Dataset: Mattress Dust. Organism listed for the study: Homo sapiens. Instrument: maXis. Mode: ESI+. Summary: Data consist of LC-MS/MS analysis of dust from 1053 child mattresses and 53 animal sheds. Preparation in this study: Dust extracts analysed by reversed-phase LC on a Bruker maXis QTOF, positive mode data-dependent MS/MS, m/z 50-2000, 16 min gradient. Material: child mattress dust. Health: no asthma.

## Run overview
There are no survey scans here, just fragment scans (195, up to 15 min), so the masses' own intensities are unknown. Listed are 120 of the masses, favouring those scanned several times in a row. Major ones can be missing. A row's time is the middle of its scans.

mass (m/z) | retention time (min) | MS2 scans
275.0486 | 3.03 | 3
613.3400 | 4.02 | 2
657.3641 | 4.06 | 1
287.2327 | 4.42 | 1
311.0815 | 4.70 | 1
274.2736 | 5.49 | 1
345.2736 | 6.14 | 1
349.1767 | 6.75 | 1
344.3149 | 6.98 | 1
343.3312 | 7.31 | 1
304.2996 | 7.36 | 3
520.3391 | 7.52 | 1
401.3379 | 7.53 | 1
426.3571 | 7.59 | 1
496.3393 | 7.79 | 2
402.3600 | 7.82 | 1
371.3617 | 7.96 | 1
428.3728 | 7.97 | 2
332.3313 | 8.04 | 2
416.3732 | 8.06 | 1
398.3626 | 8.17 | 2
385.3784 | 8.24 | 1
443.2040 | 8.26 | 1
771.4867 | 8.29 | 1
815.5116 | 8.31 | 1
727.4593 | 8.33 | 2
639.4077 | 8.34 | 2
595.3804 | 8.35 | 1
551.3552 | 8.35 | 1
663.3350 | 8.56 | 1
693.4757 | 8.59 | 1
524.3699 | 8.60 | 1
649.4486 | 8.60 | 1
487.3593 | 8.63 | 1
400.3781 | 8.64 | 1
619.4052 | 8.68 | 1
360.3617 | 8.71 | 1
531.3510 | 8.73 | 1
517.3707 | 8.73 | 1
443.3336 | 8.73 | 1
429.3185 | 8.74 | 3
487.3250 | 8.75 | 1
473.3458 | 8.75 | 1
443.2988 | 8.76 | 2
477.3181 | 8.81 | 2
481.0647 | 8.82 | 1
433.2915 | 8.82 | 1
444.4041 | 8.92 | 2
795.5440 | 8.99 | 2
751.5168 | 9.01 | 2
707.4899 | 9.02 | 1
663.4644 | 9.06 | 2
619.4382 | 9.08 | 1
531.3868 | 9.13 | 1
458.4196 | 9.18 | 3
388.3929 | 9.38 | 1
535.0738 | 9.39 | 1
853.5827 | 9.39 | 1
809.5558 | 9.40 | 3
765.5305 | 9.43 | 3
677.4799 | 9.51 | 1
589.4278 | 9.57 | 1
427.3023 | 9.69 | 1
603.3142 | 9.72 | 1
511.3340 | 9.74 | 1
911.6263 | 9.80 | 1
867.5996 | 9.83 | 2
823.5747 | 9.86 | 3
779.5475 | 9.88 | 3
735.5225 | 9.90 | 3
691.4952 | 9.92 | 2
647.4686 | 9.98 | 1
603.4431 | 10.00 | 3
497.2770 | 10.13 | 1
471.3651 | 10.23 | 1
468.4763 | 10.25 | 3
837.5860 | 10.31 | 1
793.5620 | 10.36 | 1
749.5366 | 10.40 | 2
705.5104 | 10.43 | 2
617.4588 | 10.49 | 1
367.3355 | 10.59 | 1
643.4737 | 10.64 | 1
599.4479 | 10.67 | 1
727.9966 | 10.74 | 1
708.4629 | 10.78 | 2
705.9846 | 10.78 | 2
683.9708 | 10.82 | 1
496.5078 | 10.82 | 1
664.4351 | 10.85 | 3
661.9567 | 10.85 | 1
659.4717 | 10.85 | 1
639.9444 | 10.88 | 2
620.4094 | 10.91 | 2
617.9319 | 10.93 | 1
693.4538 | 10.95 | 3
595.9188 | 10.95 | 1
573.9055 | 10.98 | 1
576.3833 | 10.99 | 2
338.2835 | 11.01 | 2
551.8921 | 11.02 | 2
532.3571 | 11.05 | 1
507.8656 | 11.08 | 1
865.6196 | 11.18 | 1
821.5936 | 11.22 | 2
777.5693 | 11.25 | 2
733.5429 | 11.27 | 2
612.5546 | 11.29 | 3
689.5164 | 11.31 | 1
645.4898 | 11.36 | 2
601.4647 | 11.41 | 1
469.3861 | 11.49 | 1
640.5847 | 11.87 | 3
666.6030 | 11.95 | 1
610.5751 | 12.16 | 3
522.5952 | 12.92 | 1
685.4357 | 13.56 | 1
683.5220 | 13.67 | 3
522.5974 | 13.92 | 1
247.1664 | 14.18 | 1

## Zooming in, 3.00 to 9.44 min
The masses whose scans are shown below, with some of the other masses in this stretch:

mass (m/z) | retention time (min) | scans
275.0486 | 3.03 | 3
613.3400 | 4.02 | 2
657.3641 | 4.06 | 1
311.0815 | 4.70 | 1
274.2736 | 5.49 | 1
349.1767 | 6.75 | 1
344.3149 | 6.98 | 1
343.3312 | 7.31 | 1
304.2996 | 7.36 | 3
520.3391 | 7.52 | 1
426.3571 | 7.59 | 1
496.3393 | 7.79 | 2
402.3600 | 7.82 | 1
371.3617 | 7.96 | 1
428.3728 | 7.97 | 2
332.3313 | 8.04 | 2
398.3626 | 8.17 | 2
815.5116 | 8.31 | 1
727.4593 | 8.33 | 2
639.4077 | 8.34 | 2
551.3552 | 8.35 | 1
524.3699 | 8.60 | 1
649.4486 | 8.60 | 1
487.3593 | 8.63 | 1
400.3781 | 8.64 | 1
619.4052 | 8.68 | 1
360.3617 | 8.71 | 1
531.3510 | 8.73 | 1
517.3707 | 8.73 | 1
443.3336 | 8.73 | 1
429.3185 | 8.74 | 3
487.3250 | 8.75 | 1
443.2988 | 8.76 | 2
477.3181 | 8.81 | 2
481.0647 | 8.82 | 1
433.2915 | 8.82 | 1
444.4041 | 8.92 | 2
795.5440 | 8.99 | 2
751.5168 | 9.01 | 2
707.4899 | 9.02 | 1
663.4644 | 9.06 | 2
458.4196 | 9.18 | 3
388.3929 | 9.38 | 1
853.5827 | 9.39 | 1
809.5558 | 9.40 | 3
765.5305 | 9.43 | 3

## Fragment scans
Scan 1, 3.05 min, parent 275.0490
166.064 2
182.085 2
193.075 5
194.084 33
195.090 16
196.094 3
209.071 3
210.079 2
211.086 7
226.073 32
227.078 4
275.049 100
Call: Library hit: Ensulizole; C13H10N2O3S; [M+H]+; O=S(=O)(O)c1ccc2[nH]c(-c3ccccc3)nc2c1. Belongs to Organoheterocyclic compounds / Benzimidazoles.
Peaks:
- 275.049 C13H11N2O3S+ (precursor)
- 211.086 C13H11N2O+ loss of O2S
- 193.075 C13H9N2+ (piece *c1ccc2[nH]c(-c3ccccc3)nc2c1)

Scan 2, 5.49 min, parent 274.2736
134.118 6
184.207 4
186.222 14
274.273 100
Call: C16H36NO2+; most likely C16H36NO2 as [M]+. No structure assigned.
Chance of each structure for C16H36NO2 [M]+:
- 19% decyl-[2-(2-hydroxyethoxy)ethyl]-dimethylazanium, CCCCCCCCCC[N+](C)(C)CCOCCO
- 14% decyl-(2-hydroxy-3-methoxypropyl)-dimethylazanium, CCCCCCCCCC[N+](C)(C)CC(O)COC
- 4% CCCCCCCCCC[N+](C)(C)CCC(O)CO (in silico)
- 63% none of these
Peaks:
- 274.273 C16H36NO2+ (precursor)
- 186.222 C12H28N+ loss of C4H8O2
- 184.207 C12H26N+ loss of C4H10O2
- 134.118 C6H16NO2+ loss of C10H20

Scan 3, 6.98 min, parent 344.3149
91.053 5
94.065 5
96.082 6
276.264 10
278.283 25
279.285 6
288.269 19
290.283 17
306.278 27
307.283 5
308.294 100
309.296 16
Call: C20H42NO3+; most likely C20H41NO3 as [M+H]+. No structure assigned.
Peaks:
- 308.294 C20H38NO+ loss of 2 H2O
- 290.283 C20H36N+ loss of 3 H2O
- 278.283 C19H36N+
- 96.082 C6H10N+
- 94.065 C6H8N+
- 91.053 C7H7+

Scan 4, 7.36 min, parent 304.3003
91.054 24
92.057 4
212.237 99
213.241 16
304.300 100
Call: [M]+ of C21H38N: Benzododecinium, CCCCCCCCCCCC[N+](C)(C)Cc1ccccc1, or an isomer much like it. Likely class: Benzene and substituted derivatives.
Peaks:
- 304.300 C21H38N+ (precursor)
- 212.237 C14H30N+ loss of C7H8
- 91.054 C7H7+

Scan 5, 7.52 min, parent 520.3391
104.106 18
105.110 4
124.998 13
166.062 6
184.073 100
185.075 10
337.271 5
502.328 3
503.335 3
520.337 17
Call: Fragments are those of a lysophosphatidylcholine. Mass fits LPC 18:2, C26H50NO7P, as [M+H]+.
Peaks:
- 520.337 C26H51NO7P+ (precursor)
- 337.271 C21H37O3+ loss of C5H14NO4P
- 184.073 C5H15NO4P+
- 166.062 C5H13NO3P+
- 104.106 C5H14NO+

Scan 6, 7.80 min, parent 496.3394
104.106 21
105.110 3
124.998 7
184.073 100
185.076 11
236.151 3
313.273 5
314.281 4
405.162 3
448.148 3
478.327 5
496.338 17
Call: Lipid: LPC 16:0 (C24H50NO7P, [M+H]+). Branching and the place of the chain on the backbone are not determined.
Peaks:
- 496.338 C24H51NO7P+ (precursor)
- 478.327 C24H49NO6P+ loss of H2O
- 313.273 C19H37O3+ loss of C5H14NO4P
- 184.073 C5H15NO4P+
- 124.998 C2H6O4P+
- 104.106 C5H14NO+

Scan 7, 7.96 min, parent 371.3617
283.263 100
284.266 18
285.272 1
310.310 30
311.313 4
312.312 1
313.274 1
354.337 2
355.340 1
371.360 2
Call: C22H47N2O2+; most likely C22H46N2O2 as [M+H]+. No structure assigned.
Peaks:
- 371.360 C22H47N2O2+ (precursor)
- 310.310 C20H40NO+ loss of C2H7NO
- 283.263 C18H35O2+ loss of C4H12N2

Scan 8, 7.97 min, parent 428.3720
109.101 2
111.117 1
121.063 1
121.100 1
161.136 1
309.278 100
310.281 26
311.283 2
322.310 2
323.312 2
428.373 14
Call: Tentatively CCCCCCCCC=CCCCCCCCC(=O)OCC[N+](C)(CCO)CCO or a related isomer (C25H50NO4, [M]+).
Peaks:
- 428.373 C25H50NO4+ (precursor)
- 309.278 C20H37O2+ loss of C5H13NO2

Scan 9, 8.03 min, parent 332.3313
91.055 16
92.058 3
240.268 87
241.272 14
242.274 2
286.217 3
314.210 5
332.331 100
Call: [M]+ of C23H42N: Benzyl-dimethyl-tetradecylammonium, CCCCCCCCCCCCCC[N+](C)(C)Cc1ccccc1, or an isomer much like it.
Peaks:
- 332.331 C23H42N+ (precursor)
- 240.268 C16H34N+ loss of C7H8
- 91.055 C7H7+

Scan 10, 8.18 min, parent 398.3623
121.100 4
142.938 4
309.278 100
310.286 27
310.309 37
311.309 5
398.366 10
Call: Tentatively CCCCCCCCC=CCCCCCCCC(=O)OCC[N+](C)(C)CCO or a related isomer (C24H48NO3, [M]+).
Peaks:
- 398.366 C24H48NO3+ (precursor)
- 310.309 C20H40NO+ loss of C4H8O2
- 309.278 C20H37O2+ loss of C4H11NO

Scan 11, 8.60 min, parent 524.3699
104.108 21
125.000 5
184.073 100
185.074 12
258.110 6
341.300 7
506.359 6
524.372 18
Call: Level 3: LPC 18:0 | C26H54NO7P | [M+H]+.
Peaks:
- 524.372 C26H55NO7P+ (precursor)
- 506.359 C26H53NO6P+ loss of H2O
- 184.073 C5H15NO4P+
- 125.000 C2H6O4P+
- 104.108 C5H14NO+

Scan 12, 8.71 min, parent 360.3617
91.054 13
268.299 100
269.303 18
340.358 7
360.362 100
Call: [M]+ of C25H46N: Cetalkonium, CCCCCCCCCCCCCCCC[N+](C)(C)Cc1ccccc1, or an isomer much like it. Likely class: Benzene and substituted derivatives.
Peaks:
- 360.362 C25H46N+ (precursor)
- 268.299 C18H38N+ loss of C7H8
- 91.054 C7H7+

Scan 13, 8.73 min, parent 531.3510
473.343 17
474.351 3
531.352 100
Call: [M+Na]+ of C26H52O9; probably CCCCCCCCCCCCOCCOCCOCCOCCOCCOCCOCC(=O)O or a near isomer. Likely class: Carboxylic acids and derivatives.

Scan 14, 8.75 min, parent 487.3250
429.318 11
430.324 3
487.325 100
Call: [M+Na]+ of C24H48O8; probably 3,6,9,12,15,18-Hexaoxatriacontanoic acid, CCCCCCCCCCCCOCCOCCOCCOCCOCCOCC(=O)O or a near isomer. Likely class: Carboxylic acids and derivatives.

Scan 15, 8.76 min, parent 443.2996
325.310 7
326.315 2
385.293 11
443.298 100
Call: C22H44NaO7+; most likely C22H44O7 as [M+Na]+. No structure assigned. This scan alone may not settle the call.
Chance of each structure for C22H44O7 [M+Na]+:
- 37% 3,6,9,12,15-Pentaoxaheptacosanoicacid, CCCCCCCCCCCCOCCOCCOCCOCCOCC(=O)O
- 63% none of these
Peaks:
- 443.298 C22H44NaO7+ (precursor)
- 325.310 C21H41O2+ loss of CH3NaO5

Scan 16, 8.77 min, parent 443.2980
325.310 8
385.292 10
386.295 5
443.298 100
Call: Ion formula probably C22H44NaO7+.
Chance of each structure for C22H44O7 [M+Na]+:
- 22% 3,6,9,12,15-Pentaoxaheptacosanoicacid, CCCCCCCCCCCCOCCOCCOCCOCCOCC(=O)O
- 78% none of these
Peaks:
- 443.298 C22H44NaO7+ (precursor)
- 325.310 C21H41O2+ loss of CH3NaO5

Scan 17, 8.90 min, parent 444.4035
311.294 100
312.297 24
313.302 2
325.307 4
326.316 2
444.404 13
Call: Ion formula probably C26H54NO4+.
Chance of each structure for C26H54NO4 [M]+:
- 11% CCCCCCCCCCCCCCCCCC(=O)OCC[N+](C)(C)CCOCCO (in silico)
- 89% none of these
Peaks:
- 444.404 C26H54NO4+ (precursor)
- 325.307 C21H41O2+ loss of C5H13NO2
- 311.294 C20H39O2+ loss of C6H15NO2

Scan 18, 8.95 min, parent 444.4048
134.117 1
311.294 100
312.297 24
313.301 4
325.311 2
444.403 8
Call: Ion formula probably C26H54NO4+.
Chance of each structure for C26H54NO4 [M]+:
- 11% CCCCCCCCCCCCCCCCCC(=O)OCC[N+](C)(C)CCOCCO (in silico)
- 89% none of these
Peaks:
- 444.403 C26H54NO4+ (precursor)
- 311.294 C20H39O2+ loss of C6H15NO2

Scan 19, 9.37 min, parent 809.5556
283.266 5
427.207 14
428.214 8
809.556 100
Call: Ion formula probably C40H82NaO14+. Another ion of the same compound would help confirm this.

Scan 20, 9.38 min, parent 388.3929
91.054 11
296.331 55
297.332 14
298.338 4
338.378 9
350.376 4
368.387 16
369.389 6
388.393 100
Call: [M]+ of C27H50N: N-Benzyldimethylstearyl ammonium, CCCCCCCCCCCCCCCCCC[N+](C)(C)Cc1ccccc1, or an isomer much like it. Likely class: Benzene and substituted derivatives.
Peaks:
- 388.393 C27H50N+ (precursor)
- 350.376 C24H48N+ loss of C3H2
- 338.378 C23H48N+ loss of C4H2
- 296.331 C20H42N+ loss of C7H8
- 91.054 C7H7+

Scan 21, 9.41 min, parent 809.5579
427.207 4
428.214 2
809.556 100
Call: C40H82NaO14+; most likely C40H82O14 as [M+Na]+. No structure assigned. Likely class: Organooxygen compounds. Another ion of the same compound would help confirm this.

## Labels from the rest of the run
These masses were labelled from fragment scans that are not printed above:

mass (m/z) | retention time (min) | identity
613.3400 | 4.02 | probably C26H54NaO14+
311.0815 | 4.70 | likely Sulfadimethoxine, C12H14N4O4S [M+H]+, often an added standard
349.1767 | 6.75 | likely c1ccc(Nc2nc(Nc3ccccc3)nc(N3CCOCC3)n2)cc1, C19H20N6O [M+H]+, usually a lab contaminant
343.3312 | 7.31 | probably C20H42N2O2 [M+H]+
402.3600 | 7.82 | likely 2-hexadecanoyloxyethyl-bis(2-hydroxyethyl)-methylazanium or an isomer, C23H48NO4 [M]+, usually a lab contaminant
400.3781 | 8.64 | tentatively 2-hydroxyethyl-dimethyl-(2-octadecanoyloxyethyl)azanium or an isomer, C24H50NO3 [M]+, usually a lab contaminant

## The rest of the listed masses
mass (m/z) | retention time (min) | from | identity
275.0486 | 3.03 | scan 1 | putatively Ensulizole, C13H10N2O3S [M+H]+, usually a lab contaminant
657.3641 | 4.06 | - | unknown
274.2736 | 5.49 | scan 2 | probably C16H36NO2 [M]+
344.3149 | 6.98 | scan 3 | probably C20H41NO3 [M+H]+
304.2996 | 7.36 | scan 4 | Benzododecinium or an isomer, C21H38N [M]+, usually a lab contaminant
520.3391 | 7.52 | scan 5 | LPC 18:2, C26H50NO7P [M+H]+
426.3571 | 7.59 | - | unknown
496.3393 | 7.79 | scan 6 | LPC 16:0, C24H50NO7P [M+H]+
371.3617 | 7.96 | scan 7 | probably C22H46N2O2 [M+H]+
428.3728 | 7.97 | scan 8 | tentatively CCCCCCCCC=CCCCCCCCC(=O)OCC[N+](C)(CCO)CCO or an isomer, C25H50NO4 [M]+, usually a lab contaminant
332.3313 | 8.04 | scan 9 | Benzyl-dimethyl-tetradecylammonium or an isomer, C23H42N [M]+, usually a lab contaminant
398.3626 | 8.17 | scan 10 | tentatively CCCCCCCCC=CCCCCCCCC(=O)OCC[N+](C)(C)CCO or an isomer, C24H48NO3 [M]+, usually a lab contaminant
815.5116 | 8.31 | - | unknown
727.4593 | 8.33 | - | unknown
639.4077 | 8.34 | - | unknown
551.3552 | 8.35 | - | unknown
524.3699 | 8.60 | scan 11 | LPC 18:0, C26H54NO7P [M+H]+
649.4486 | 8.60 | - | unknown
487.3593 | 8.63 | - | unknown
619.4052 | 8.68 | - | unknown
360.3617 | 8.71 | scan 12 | Cetalkonium or an isomer, C25H46N [M]+, usually a lab contaminant
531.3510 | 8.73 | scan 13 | likely CCCCCCCCCCCCOCCOCCOCCOCCOCCOCCOCC(=O)O or an isomer, C26H52O9 [M+Na]+, usually a lab contaminant
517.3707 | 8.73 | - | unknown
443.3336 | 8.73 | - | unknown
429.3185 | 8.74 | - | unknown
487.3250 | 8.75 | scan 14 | likely 3,6,9,12,15,18-Hexaoxatriacontanoic acid or an isomer, C24H48O8 [M+Na]+, usually a lab contaminant
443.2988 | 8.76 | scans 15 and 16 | probably C22H44O7 [M+Na]+
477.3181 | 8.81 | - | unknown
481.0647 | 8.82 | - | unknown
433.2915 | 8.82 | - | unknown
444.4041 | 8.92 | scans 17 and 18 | tentatively C26H54NO4+
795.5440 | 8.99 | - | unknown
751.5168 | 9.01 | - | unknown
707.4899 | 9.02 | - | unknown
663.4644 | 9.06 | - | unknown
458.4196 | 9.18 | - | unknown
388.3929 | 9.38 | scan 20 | N-Benzyldimethylstearyl ammonium or an isomer, C27H50N [M]+, usually a lab contaminant
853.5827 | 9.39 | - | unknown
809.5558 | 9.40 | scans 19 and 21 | probably C40H82O14 [M+Na]+
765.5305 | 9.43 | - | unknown